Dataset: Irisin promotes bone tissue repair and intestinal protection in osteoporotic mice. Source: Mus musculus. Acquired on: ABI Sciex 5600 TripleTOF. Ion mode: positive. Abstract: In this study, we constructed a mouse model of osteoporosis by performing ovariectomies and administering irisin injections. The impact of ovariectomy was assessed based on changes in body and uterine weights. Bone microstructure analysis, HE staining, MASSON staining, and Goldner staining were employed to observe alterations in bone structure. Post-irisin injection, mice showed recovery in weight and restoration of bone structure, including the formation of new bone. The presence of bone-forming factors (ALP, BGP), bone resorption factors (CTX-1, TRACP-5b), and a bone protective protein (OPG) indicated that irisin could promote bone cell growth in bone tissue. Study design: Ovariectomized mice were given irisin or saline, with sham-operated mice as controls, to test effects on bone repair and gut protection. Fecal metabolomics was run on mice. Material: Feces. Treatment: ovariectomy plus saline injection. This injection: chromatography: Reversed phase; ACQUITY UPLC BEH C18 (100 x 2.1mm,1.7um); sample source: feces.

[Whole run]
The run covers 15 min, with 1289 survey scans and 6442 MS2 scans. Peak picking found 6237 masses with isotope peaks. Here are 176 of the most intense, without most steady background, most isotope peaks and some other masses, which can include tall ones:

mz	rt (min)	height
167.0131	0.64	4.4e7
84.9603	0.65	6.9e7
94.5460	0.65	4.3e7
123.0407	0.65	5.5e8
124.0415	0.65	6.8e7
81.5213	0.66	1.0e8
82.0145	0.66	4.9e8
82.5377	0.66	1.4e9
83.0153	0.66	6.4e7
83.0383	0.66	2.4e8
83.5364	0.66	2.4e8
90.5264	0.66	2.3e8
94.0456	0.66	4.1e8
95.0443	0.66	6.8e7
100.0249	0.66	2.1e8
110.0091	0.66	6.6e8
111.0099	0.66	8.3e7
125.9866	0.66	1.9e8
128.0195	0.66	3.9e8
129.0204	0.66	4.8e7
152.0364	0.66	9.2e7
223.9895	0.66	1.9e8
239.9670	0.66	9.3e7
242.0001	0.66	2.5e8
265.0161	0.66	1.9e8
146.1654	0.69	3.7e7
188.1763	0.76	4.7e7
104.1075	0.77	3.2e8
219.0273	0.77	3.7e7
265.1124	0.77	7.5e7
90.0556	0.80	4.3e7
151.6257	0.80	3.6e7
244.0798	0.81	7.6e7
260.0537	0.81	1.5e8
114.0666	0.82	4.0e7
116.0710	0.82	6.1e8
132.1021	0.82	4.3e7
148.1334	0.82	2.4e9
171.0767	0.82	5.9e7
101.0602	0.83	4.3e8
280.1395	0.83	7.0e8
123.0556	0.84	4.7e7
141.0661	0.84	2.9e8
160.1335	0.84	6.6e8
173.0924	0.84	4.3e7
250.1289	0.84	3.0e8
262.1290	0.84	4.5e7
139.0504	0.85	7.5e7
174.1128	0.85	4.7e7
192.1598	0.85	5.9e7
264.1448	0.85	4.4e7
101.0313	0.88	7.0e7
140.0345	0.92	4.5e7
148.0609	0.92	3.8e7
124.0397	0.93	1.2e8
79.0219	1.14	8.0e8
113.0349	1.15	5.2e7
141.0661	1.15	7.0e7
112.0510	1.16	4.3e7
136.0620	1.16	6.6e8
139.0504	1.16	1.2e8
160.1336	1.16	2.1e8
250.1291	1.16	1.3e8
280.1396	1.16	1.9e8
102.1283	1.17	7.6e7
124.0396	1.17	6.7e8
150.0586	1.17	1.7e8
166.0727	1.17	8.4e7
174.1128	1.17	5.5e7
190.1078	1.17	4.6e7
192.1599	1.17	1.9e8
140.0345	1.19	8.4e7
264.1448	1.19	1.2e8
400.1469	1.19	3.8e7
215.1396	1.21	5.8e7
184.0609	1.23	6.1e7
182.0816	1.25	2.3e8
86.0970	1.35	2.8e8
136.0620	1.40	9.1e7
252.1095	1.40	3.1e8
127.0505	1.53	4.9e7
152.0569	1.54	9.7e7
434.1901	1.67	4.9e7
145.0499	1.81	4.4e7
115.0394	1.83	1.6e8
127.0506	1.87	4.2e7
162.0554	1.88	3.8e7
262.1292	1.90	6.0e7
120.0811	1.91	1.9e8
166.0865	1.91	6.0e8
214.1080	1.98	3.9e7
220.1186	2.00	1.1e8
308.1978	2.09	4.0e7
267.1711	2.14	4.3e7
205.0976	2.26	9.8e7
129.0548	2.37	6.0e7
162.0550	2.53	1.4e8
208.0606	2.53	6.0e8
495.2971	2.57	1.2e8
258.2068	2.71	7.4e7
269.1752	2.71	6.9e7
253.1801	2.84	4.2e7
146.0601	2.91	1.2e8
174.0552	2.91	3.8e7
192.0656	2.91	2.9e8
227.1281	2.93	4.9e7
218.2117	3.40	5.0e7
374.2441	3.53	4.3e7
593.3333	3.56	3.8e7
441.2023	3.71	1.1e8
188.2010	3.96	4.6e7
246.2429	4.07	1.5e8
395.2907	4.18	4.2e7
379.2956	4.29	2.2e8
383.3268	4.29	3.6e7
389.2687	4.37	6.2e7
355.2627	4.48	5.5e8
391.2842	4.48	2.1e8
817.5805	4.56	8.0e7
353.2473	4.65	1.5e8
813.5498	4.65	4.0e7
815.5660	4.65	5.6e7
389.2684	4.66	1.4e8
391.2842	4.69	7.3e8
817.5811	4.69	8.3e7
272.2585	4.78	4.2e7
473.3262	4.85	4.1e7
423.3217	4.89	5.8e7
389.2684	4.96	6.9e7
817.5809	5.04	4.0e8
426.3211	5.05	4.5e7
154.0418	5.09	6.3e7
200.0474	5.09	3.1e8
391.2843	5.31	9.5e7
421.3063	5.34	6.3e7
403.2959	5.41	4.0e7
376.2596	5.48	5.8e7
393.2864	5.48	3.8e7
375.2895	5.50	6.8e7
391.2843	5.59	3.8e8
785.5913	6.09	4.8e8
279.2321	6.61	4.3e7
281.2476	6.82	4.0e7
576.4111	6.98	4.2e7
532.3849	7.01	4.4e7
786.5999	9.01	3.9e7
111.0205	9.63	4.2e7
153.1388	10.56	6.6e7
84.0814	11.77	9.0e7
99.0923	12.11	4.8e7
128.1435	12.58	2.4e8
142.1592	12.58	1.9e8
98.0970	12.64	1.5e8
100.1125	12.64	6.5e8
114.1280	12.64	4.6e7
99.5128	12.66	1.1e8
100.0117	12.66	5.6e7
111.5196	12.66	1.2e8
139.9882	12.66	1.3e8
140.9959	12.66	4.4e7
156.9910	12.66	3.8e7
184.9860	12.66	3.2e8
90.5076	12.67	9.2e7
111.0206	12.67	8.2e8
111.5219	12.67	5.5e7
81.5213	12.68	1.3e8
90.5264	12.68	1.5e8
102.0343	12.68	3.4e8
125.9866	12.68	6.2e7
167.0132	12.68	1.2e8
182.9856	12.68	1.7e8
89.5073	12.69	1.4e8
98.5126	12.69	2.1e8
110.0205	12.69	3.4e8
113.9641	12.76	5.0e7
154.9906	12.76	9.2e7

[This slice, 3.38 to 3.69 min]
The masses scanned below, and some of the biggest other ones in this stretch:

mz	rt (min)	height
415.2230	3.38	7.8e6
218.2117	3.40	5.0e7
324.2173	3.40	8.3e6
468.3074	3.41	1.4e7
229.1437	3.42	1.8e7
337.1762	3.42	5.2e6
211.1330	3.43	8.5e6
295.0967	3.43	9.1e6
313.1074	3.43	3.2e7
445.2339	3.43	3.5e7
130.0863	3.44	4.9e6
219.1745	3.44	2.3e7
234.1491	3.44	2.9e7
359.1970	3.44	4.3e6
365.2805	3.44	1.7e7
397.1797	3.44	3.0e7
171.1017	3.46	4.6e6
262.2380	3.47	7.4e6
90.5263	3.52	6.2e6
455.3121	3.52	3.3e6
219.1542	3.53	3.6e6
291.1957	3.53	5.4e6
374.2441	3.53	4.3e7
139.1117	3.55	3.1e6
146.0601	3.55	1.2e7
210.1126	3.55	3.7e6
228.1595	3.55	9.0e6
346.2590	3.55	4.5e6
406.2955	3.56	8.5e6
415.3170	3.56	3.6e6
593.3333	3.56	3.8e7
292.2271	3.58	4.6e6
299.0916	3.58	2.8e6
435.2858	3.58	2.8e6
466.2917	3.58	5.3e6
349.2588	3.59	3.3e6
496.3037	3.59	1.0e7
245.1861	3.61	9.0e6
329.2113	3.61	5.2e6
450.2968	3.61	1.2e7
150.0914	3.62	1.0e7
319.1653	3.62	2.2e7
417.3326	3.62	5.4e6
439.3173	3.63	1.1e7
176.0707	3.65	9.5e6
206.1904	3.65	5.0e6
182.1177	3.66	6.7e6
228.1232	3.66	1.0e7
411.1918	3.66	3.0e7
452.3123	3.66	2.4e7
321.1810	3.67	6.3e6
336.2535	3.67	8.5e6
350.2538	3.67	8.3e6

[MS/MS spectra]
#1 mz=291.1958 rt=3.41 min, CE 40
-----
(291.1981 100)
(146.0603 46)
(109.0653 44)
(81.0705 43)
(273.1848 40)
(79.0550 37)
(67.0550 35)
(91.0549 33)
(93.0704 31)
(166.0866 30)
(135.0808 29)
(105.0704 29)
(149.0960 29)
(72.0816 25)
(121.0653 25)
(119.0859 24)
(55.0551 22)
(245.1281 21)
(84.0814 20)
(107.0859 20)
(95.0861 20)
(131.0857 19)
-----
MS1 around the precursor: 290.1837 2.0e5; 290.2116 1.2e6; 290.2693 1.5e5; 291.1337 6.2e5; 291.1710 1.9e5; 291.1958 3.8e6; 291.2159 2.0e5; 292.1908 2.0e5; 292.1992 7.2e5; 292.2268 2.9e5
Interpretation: Low-mass fragments fit 131.0857 C10H11+, 121.0653 C8H9O+, 119.0859 C9H11+, 109.0653 C7H9O+, 107.0859 C8H11+, 105.0704 C8H9+, 95.0861 C7H11+, 93.0704 C7H9+, 91.0549 C7H7+, 84.0814 C5H10N+, 81.0705 C6H9+, 79.0550 C6H7+, 72.0816 C4H10N+, 67.0550 C5H7+, 55.0551 C4H7+. No formula scored well. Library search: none.

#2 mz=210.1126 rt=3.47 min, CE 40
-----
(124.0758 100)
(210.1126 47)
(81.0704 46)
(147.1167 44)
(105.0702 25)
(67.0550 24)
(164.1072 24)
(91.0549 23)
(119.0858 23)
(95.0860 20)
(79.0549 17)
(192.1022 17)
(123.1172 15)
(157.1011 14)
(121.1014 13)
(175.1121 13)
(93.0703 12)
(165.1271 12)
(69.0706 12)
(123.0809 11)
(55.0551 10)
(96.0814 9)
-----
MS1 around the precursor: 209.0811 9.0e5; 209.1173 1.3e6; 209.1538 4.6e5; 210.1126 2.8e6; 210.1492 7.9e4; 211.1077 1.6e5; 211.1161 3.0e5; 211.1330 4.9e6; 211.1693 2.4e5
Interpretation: Composition C11H16NO3+; not identified further.
Peak formulas, by exact mass: 55.0551 C4H7+; 67.0550 C5H7+; 69.0706 C5H9+; 79.0549 C6H7+; 81.0704 C6H9+; 91.0549 C7H7+; 93.0703 C7H9+; 95.0860 C7H11+; 96.0814 C6H10N+; 105.0702 C8H9+; 119.0858 C9H11+; 121.1014 C9H13+; 123.0809 C8H11O+; 123.1172 C9H15+; 124.0758 C7H10NO+; 164.1072 C10H14NO+; 192.1022 C11H14NO2+; 210.1126 precursor

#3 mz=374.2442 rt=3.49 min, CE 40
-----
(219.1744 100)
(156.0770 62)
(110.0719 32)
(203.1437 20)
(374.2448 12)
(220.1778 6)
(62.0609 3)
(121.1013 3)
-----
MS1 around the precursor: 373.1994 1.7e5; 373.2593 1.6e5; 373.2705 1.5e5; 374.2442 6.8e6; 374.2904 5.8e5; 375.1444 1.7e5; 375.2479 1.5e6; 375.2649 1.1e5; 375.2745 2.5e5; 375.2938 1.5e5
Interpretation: C21H32N3O3+; most likely C21H31N3O3 as [M+H]+. No structure assigned.
Peak formulas, by exact mass: 110.0719 C5H8N3+; 156.0770 C6H10N3O2+; 203.1437 C14H19O+; 219.1744 C15H23O+; 374.2448 precursor
Structure candidates for C21H31N3O3 [M+H]+, most likely first: CC(C)(C)c1cc(CNC(Cc2cnc[nH]2)C(=O)O)cc(C(C)(C)C)c1O (in silico): 0.20; other: 0.80

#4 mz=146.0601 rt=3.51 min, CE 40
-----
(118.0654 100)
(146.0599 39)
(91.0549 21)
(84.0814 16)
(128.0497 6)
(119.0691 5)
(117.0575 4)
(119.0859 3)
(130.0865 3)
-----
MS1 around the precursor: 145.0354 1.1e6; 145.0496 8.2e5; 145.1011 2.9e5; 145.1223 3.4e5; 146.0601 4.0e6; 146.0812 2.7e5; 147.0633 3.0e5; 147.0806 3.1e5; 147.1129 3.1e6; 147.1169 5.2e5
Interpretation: Composition C9H8NO+; not identified further.
Peak formulas, by exact mass: 91.0549 C7H7+; 118.0654 C8H8N+; 128.0497 C9H6N+; 146.0599 precursor

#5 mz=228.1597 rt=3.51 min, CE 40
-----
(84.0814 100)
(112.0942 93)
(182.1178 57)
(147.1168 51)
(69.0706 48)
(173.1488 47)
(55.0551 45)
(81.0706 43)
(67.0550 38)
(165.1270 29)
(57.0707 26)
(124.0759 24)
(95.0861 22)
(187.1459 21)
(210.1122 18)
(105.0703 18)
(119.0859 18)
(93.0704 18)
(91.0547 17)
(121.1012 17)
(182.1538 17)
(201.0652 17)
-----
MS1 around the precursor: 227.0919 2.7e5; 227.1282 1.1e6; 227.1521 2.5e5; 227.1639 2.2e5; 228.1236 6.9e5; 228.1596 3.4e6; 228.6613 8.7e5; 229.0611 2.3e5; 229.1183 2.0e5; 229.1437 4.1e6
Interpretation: Composition C12H22NO3+; not identified further.
Peak formulas, by exact mass: 55.0551 C4H7+; 57.0707 C4H9+; 67.0550 C5H7+; 69.0706 C5H9+; 81.0706 C6H9+; 84.0814 C5H10N+; 91.0547 C7H7+; 93.0704 C7H9+; 95.0861 C7H11+; 105.0703 C8H9+; 119.0859 C9H11+; 121.1012 C9H13+; 124.0759 C7H10NO+; 147.1168 C11H15+; 182.1178 C10H16NO2+; 182.1538 C11H20NO+

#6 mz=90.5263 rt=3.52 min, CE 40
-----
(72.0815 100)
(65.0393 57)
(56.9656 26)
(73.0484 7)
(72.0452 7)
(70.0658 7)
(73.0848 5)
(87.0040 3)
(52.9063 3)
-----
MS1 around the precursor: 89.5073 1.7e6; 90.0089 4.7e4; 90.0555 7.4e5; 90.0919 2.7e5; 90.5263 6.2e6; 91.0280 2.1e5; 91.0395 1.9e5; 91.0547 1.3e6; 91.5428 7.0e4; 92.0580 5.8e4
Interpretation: No formula scored well. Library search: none.

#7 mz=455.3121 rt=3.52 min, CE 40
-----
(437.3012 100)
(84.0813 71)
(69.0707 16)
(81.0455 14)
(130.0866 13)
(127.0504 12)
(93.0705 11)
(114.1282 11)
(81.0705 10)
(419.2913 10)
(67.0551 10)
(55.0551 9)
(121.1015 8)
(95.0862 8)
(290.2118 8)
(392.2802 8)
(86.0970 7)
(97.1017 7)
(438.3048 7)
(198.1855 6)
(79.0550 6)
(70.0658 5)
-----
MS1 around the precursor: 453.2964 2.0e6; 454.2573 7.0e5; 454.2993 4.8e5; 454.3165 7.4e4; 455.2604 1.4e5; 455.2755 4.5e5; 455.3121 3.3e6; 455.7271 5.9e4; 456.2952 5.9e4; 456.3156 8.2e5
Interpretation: Composition C24H43N2O6+; not identified further.
Peak formulas, by exact mass: 55.0551 C4H7+; 67.0551 C5H7+; 69.0707 C5H9+; 70.0658 C4H8N+; 79.0550 C6H7+; 81.0455 C4H5N2+; 81.0705 C6H9+; 84.0813 C5H10N+; 86.0970 C5H12N+; 93.0705 C7H9+; 95.0862 C7H11+; 97.1017 C7H13+; 114.1282 C7H16N+; 121.1015 C9H13+; 127.0504 C5H7N2O2+; 130.0866 C6H12NO2+; 198.1855 C12H24NO+; 290.2118 C18H28NO2+; 392.2802 C23H38NO4+; 419.2913 C24H39N2O4+; 437.3012 C24H41N2O5+

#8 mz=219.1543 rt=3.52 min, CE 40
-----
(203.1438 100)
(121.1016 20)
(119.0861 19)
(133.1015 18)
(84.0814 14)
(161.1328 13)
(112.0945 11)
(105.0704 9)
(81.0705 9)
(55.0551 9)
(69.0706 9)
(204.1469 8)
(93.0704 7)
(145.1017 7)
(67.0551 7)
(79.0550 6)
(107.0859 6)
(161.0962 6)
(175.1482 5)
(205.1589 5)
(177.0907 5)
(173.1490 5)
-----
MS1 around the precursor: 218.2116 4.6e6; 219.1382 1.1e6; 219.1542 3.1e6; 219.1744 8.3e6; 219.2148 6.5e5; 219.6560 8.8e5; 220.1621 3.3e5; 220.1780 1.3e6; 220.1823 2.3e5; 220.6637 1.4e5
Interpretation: Low-mass fragments fit 84.0814 C5H10N+, 69.0706 C5H9+, 55.0551 C4H7+. No formula scored well. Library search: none. The spectrum may be mixed.

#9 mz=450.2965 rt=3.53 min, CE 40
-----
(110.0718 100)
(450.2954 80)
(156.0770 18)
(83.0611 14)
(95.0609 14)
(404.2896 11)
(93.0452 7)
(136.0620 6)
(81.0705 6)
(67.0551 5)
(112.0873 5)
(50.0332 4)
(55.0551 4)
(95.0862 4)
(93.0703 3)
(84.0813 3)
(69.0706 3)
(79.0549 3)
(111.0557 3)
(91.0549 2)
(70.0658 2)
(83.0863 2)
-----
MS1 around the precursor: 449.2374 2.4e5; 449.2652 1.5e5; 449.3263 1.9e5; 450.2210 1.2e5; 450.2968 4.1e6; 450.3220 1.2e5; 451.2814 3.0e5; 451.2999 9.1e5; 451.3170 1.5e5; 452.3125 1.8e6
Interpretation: C24H40N3O5+; most likely C24H39N3O5 as [M+H]+. No structure assigned.
Peak formulas, by exact mass: 55.0551 C4H7+; 67.0551 C5H7+; 81.0705 C6H9+; 83.0611 C4H7N2+; 93.0452 C5H5N2+; 95.0609 C5H7N2+; 110.0718 C5H8N3+; 112.0873 C5H10N3+; 156.0770 C6H10N3O2+; 450.2954 precursor

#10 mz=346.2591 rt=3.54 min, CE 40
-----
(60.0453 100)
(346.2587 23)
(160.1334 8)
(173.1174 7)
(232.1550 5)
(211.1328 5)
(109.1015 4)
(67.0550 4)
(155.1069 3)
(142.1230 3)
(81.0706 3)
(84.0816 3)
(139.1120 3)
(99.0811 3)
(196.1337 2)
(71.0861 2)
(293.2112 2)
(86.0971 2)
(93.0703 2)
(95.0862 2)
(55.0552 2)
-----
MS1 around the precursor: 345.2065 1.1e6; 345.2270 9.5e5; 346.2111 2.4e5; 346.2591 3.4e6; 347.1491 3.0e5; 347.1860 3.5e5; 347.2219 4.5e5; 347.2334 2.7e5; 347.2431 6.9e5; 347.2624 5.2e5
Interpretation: Ion formula probably C18H36NO5+. This spectrum alone may not be enough to confirm it.
Peak formulas, by exact mass: 160.1334 C8H18NO2+; 173.1174 C9H17O3+; 232.1550 C11H22NO4+; 346.2587 precursor

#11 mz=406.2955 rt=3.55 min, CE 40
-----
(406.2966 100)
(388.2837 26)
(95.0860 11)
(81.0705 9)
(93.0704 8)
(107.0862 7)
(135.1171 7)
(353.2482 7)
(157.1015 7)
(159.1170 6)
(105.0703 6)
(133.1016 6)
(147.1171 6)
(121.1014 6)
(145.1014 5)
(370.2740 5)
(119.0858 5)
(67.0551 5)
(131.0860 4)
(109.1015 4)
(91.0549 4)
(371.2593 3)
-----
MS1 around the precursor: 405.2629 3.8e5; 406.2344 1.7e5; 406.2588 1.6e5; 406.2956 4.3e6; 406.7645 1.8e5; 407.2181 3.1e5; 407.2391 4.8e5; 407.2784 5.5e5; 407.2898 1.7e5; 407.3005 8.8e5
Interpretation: Composition C24H40NO4+; not identified further. Class: Steroids and steroid derivatives.
Peak formulas, by exact mass: 67.0551 C5H7+; 81.0705 C6H9+; 91.0549 C7H7+; 93.0704 C7H9+; 95.0860 C7H11+; 105.0703 C8H9+; 107.0862 C8H11+; 109.1015 C8H13+; 119.0858 C9H11+; 121.1014 C9H13+; 131.0860 C10H11+; 133.1016 C10H13+; 135.1171 C10H15+; 145.1014 C11H13+; 147.1171 C11H15+; 157.1015 C12H13+; 159.1170 C12H15+; 353.2482 C24H33O2+; 370.2740 C24H36NO2+; 371.2593 C24H35O3+; 406.2966 precursor
Structure candidates for C24H39NO4 [M+H]+, most likely first: CC(CCC(=O)O)C1CCC2C3NC(=O)CC4CC(O)CCC4(C)C3CCC12C: 0.14; CC(CCC(=O)O)C1CCC2C3C(=NO)CC4CC(O)CCC4(C)C3CCC12C: 0.04; CC(CCC(=O)O)C1CCC2C3CCC4CC(O)CCC4(C)C3CC(=O)NC12C: 0.04; other: 0.78

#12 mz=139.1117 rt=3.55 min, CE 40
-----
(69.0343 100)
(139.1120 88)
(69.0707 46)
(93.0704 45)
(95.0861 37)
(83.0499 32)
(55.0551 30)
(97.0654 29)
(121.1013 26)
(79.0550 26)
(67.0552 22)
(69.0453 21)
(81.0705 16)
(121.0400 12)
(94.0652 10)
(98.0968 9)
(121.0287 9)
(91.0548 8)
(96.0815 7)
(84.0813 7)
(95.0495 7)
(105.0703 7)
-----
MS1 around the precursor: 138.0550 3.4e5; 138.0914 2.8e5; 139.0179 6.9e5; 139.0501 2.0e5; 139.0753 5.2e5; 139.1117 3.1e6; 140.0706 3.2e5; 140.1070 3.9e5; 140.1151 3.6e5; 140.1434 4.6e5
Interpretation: Composition C9H15O+; not identified further.
Peak formulas, by exact mass: 55.0551 C4H7+; 67.0552 C5H7+; 69.0343 C4H5O+; 69.0707 C5H9+; 79.0550 C6H7+; 81.0705 C6H9+; 83.0499 C5H7O+; 91.0548 C7H7+; 93.0704 C7H9+; 95.0495 C6H7O+; 95.0861 C7H11+; 97.0654 C6H9O+; 105.0703 C8H9+; 121.1013 C9H13+; 139.1120 precursor

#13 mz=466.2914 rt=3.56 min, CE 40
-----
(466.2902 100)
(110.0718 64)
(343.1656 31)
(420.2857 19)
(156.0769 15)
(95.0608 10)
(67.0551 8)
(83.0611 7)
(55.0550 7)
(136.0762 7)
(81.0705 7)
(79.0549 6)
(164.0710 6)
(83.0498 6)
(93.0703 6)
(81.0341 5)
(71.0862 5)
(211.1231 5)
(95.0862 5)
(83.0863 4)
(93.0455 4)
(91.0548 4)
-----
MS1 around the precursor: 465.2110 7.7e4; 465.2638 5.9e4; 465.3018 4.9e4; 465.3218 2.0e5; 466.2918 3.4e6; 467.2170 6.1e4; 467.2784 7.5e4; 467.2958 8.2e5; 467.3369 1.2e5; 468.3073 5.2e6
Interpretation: Ion formula probably C24H40N3O6+.
Peak formulas, by exact mass: 55.0550 C4H7+; 67.0551 C5H7+; 71.0862 C5H11+; 79.0549 C6H7+; 81.0341 C5H5O+; 81.0705 C6H9+; 83.0498 C5H7O+; 83.0611 C4H7N2+; 83.0863 C6H11+; 91.0548 C7H7+; 93.0455 C5H5N2+; 93.0703 C7H9+; 95.0608 C5H7N2+; 95.0862 C7H11+; 110.0718 C5H8N3+; 136.0762 C8H10NO+; 156.0769 C6H10N3O2+; 164.0710 C9H10NO2+; 211.1231 C14H15N2+; 420.2857 C23H38N3O4+; 466.2902 precursor

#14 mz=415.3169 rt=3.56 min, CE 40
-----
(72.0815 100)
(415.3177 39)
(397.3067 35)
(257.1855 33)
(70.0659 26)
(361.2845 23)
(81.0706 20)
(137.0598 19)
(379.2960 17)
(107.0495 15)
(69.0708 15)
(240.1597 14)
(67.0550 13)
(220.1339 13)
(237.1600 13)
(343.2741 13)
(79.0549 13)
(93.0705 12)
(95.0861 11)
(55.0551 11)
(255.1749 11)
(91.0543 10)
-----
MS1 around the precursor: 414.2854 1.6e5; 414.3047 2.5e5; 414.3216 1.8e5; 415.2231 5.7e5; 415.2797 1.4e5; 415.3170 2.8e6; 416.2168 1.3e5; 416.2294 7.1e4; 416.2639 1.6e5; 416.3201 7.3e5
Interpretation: C22H43N2O5+; most likely C22H42N2O5 as [M+H]+. No structure assigned.
Peak formulas, by exact mass: 55.0551 C4H7+; 67.0550 C5H7+; 69.0708 C5H9+; 70.0659 C4H8N+; 72.0815 C4H10N+; 79.0549 C6H7+; 81.0706 C6H9+; 91.0543 C7H7+; 93.0705 C7H9+; 95.0861 C7H11+; 107.0495 C7H7O+; 137.0598 C8H9O2+; 220.1339 C13H18NO2+; 240.1597 C13H22NO3+; 343.2741 C22H35N2O+; 379.2960 C22H39N2O3+; 397.3067 C22H41N2O4+; 415.3177 precursor

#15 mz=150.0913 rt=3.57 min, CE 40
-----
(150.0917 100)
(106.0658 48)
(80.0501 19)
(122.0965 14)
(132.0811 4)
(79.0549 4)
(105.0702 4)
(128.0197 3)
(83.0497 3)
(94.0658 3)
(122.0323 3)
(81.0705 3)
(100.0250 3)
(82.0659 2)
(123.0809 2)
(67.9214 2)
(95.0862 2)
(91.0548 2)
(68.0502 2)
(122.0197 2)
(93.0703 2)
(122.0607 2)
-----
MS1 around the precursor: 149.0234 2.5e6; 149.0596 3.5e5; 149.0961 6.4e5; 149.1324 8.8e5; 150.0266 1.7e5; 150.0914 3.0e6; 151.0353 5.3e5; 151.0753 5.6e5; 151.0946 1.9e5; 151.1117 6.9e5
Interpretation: Composition C9H12NO+; not identified further.
Peak formulas, by exact mass: 68.0502 C4H6N+; 79.0549 C6H7+; 80.0501 C5H6N+; 81.0705 C6H9+; 82.0659 C5H8N+; 83.0497 C5H7O+; 91.0548 C7H7+; 93.0703 C7H9+; 94.0658 C6H8N+; 95.0862 C7H11+; 105.0702 C8H9+; 106.0658 C7H8N+; 122.0965 C8H12N+; 123.0809 C8H11O+; 132.0811 C9H10N+; 150.0917 precursor

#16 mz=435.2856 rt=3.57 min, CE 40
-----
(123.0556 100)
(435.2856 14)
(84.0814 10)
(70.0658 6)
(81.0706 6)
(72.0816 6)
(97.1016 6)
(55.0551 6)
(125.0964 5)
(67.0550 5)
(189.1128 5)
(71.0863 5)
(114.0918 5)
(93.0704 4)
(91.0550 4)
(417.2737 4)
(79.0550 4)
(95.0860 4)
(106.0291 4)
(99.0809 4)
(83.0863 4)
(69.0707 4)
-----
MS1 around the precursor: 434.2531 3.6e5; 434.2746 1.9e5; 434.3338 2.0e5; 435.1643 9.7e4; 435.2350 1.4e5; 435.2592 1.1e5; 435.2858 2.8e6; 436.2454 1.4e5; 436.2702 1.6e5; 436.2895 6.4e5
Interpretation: Ion formula probably C24H39N2O5+. This ion alone may not settle the call.
Peak formulas, by exact mass: 55.0551 C4H7+; 67.0550 C5H7+; 70.0658 C4H8N+; 71.0863 C5H11+; 72.0816 C4H10N+; 79.0550 C6H7+; 81.0706 C6H9+; 84.0814 C5H10N+; 91.0550 C7H7+; 93.0704 C7H9+; 97.1016 C7H13+; 114.0918 C6H12NO+; 123.0556 C6H7N2O+; 125.0964 C8H13O+; 189.1128 C9H17O4+; 435.2856 precursor

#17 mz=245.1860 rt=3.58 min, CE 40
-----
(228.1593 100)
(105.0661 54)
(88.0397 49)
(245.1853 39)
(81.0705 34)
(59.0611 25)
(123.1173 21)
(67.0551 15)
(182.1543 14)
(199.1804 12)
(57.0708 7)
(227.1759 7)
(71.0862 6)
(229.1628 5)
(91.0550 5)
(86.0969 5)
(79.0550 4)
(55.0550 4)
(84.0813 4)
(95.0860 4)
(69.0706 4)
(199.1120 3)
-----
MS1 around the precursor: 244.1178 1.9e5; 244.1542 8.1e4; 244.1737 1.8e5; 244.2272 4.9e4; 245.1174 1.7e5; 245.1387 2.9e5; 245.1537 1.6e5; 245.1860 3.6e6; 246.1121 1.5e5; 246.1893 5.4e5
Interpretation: C12H25N2O3+; most likely C12H24N2O3 as [M+H]+. No structure assigned. Class: Carboxylic acids and derivatives.
Peak formulas, by exact mass: 55.0550 C4H7+; 57.0708 C4H9+; 59.0611 C2H7N2+; 67.0551 C5H7+; 71.0862 C5H11+; 79.0550 C6H7+; 81.0705 C6H9+; 86.0969 C5H12N+; 88.0397 C3H6NO2+; 91.0550 C7H7+; 105.0661 C3H9N2O2+; 123.1173 C9H15+; 182.1543 C11H20NO+; 199.1804 C11H23N2O+; 227.1759 C12H23N2O2+; 228.1593 C12H22NO3+; 245.1853 precursor

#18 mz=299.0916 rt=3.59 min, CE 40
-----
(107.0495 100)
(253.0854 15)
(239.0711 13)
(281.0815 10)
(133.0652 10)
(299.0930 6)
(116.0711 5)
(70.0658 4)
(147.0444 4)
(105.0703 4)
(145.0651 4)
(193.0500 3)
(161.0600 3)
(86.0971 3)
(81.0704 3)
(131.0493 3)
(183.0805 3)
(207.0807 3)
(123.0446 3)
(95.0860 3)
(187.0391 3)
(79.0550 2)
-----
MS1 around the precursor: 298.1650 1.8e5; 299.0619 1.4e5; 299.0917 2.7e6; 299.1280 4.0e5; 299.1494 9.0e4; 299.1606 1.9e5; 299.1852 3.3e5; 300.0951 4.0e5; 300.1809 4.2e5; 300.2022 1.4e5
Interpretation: C17H15O5+; most likely C17H14O5 as [M+H]+. No structure assigned.
Peak formulas, by exact mass: 107.0495 C7H7O+; 133.0652 C9H9O+; 147.0444 C9H7O2+; 239.0711 C15H11O3+; 281.0815 C17H13O4+; 299.0930 precursor
Structure candidates for C17H14O5 [M+H]+, most likely first: O=C1C=C(c2ccc(O)cc2O)C(Cc2ccc(O)cc2)O1: 0.41; O=C1OC(Cc2ccc(O)cc2)C(c2ccc(O)cc2)=C1O: 0.04; other: 0.55

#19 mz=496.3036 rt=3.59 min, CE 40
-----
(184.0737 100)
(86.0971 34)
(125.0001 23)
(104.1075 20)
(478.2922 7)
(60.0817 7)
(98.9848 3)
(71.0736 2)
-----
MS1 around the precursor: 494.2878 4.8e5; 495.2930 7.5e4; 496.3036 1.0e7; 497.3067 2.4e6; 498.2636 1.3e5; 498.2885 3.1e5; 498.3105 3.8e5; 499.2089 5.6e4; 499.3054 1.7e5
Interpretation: [M+H]+ of PC 15:0, C23H46NO8P.
Peak formulas, by exact mass: 60.0817 C3H10N+; 86.0971 C5H12N+; 104.1075 C5H14NO+; 125.0001 C2H6O4P+; 184.0737 C5H15NO4P+; 478.2922 C23H45NO7P+

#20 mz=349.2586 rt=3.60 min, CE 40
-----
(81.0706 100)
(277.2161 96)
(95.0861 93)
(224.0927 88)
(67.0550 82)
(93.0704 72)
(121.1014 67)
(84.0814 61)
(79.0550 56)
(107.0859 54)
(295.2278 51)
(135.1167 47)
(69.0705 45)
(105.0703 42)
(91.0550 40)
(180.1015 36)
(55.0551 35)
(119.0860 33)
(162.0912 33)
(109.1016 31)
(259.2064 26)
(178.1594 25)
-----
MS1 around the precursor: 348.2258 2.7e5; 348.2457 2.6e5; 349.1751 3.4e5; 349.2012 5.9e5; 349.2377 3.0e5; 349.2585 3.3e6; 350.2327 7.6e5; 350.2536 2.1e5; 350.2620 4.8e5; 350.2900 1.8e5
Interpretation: Mass differences fit 3 H2O to 295.2278. Low-mass fragments fit 135.1167 C10H15+, 121.1014 C9H13+, 119.0860 C9H11+, 109.1016 C8H13+, 107.0859 C8H11+, 105.0703 C8H9+, 95.0861 C7H11+, 93.0704 C7H9+, 91.0550 C7H7+, 84.0814 C5H10N+, 81.0706 C6H9+, 79.0550 C6H7+, 69.0705 C5H9+, 67.0550 C5H7+, 55.0551 C4H7+. No formula scored well. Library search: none.

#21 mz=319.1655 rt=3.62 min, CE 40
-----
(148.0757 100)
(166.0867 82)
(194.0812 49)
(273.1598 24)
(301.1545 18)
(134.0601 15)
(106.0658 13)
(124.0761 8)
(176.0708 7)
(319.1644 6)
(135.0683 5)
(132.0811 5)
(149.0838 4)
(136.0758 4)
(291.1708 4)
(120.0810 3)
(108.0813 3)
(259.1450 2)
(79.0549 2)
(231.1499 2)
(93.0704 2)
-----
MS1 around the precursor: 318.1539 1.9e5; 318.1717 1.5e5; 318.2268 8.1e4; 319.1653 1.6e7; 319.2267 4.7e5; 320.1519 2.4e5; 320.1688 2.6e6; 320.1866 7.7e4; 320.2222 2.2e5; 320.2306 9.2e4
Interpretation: C17H23N2O4+; most likely C17H22N2O4 as [M+H]+. No structure assigned.
Peak formulas, by exact mass: 106.0658 C7H8N+; 124.0761 C7H10NO+; 132.0811 C9H10N+; 134.0601 C8H8NO+; 136.0758 C8H10NO+; 148.0757 C9H10NO+; 166.0867 C9H12NO2+; 176.0708 C10H10NO2+; 194.0812 C10H12NO3+; 273.1598 C16H21N2O2+; 291.1708 C16H23N2O3+; 301.1545 C17H21N2O3+; 319.1644 precursor

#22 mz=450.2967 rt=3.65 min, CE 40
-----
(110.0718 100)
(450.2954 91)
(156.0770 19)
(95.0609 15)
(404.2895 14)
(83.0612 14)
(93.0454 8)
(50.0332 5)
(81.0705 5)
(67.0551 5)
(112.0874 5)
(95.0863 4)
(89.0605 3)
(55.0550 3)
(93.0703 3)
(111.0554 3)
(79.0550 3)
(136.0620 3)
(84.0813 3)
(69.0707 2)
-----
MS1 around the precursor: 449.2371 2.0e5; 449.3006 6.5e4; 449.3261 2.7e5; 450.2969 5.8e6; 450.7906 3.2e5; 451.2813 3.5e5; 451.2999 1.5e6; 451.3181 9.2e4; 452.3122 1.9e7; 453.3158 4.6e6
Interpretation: C24H40N3O5+; most likely C24H39N3O5 as [M+H]+. No structure assigned.
Peak formulas, by exact mass: 67.0551 C5H7+; 81.0705 C6H9+; 83.0612 C4H7N2+; 93.0454 C5H5N2+; 95.0609 C5H7N2+; 110.0718 C5H8N3+; 112.0874 C5H10N3+; 156.0770 C6H10N3O2+; 450.2954 precursor

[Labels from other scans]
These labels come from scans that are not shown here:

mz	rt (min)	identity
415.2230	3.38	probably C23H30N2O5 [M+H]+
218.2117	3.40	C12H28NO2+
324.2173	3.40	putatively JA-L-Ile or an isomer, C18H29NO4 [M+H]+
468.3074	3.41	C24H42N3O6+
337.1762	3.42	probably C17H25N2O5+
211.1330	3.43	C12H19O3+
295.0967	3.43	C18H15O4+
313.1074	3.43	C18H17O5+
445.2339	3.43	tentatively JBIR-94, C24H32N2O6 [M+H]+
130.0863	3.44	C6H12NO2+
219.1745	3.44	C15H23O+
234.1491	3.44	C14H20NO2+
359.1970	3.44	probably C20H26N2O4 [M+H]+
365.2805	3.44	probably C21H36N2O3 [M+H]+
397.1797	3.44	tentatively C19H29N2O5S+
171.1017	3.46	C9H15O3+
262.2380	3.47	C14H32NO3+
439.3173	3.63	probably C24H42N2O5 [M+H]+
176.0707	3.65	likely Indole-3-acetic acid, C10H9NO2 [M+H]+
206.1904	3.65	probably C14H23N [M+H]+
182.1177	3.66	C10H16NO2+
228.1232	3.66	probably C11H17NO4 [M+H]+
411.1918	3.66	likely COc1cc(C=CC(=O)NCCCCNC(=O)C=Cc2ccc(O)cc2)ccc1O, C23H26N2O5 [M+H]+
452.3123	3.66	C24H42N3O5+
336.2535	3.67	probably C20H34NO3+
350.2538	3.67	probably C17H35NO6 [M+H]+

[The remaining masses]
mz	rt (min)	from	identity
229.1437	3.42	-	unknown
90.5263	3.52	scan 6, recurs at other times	unknown (perhaps background, or a peak's tail)
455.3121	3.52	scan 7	C24H43N2O6+
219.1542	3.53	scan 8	unknown
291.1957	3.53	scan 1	unknown
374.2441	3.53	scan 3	probably C21H31N3O3 [M+H]+
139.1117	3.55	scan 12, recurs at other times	C9H15O+ (perhaps background, or a peak's tail)
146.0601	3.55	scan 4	C9H8NO+
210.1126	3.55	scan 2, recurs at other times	C11H16NO3+ (perhaps background, or a peak's tail)
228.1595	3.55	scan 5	C12H22NO3+
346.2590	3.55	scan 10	tentatively C18H36NO5+
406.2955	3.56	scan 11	C24H40NO4+
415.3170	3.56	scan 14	probably C22H42N2O5 [M+H]+
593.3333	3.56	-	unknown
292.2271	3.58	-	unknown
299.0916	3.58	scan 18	probably C17H14O5 [M+H]+
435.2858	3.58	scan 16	tentatively C24H39N2O5+
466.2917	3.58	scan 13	tentatively C24H40N3O6+
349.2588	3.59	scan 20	unknown
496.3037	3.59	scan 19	PC 15:0, C23H46NO8P [M+H]+
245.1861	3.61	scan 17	probably C12H24N2O3 [M+H]+
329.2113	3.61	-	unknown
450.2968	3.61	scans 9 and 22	probably C24H39N3O5 [M+H]+
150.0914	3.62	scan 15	C9H12NO+
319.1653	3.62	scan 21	probably C17H22N2O4 [M+H]+
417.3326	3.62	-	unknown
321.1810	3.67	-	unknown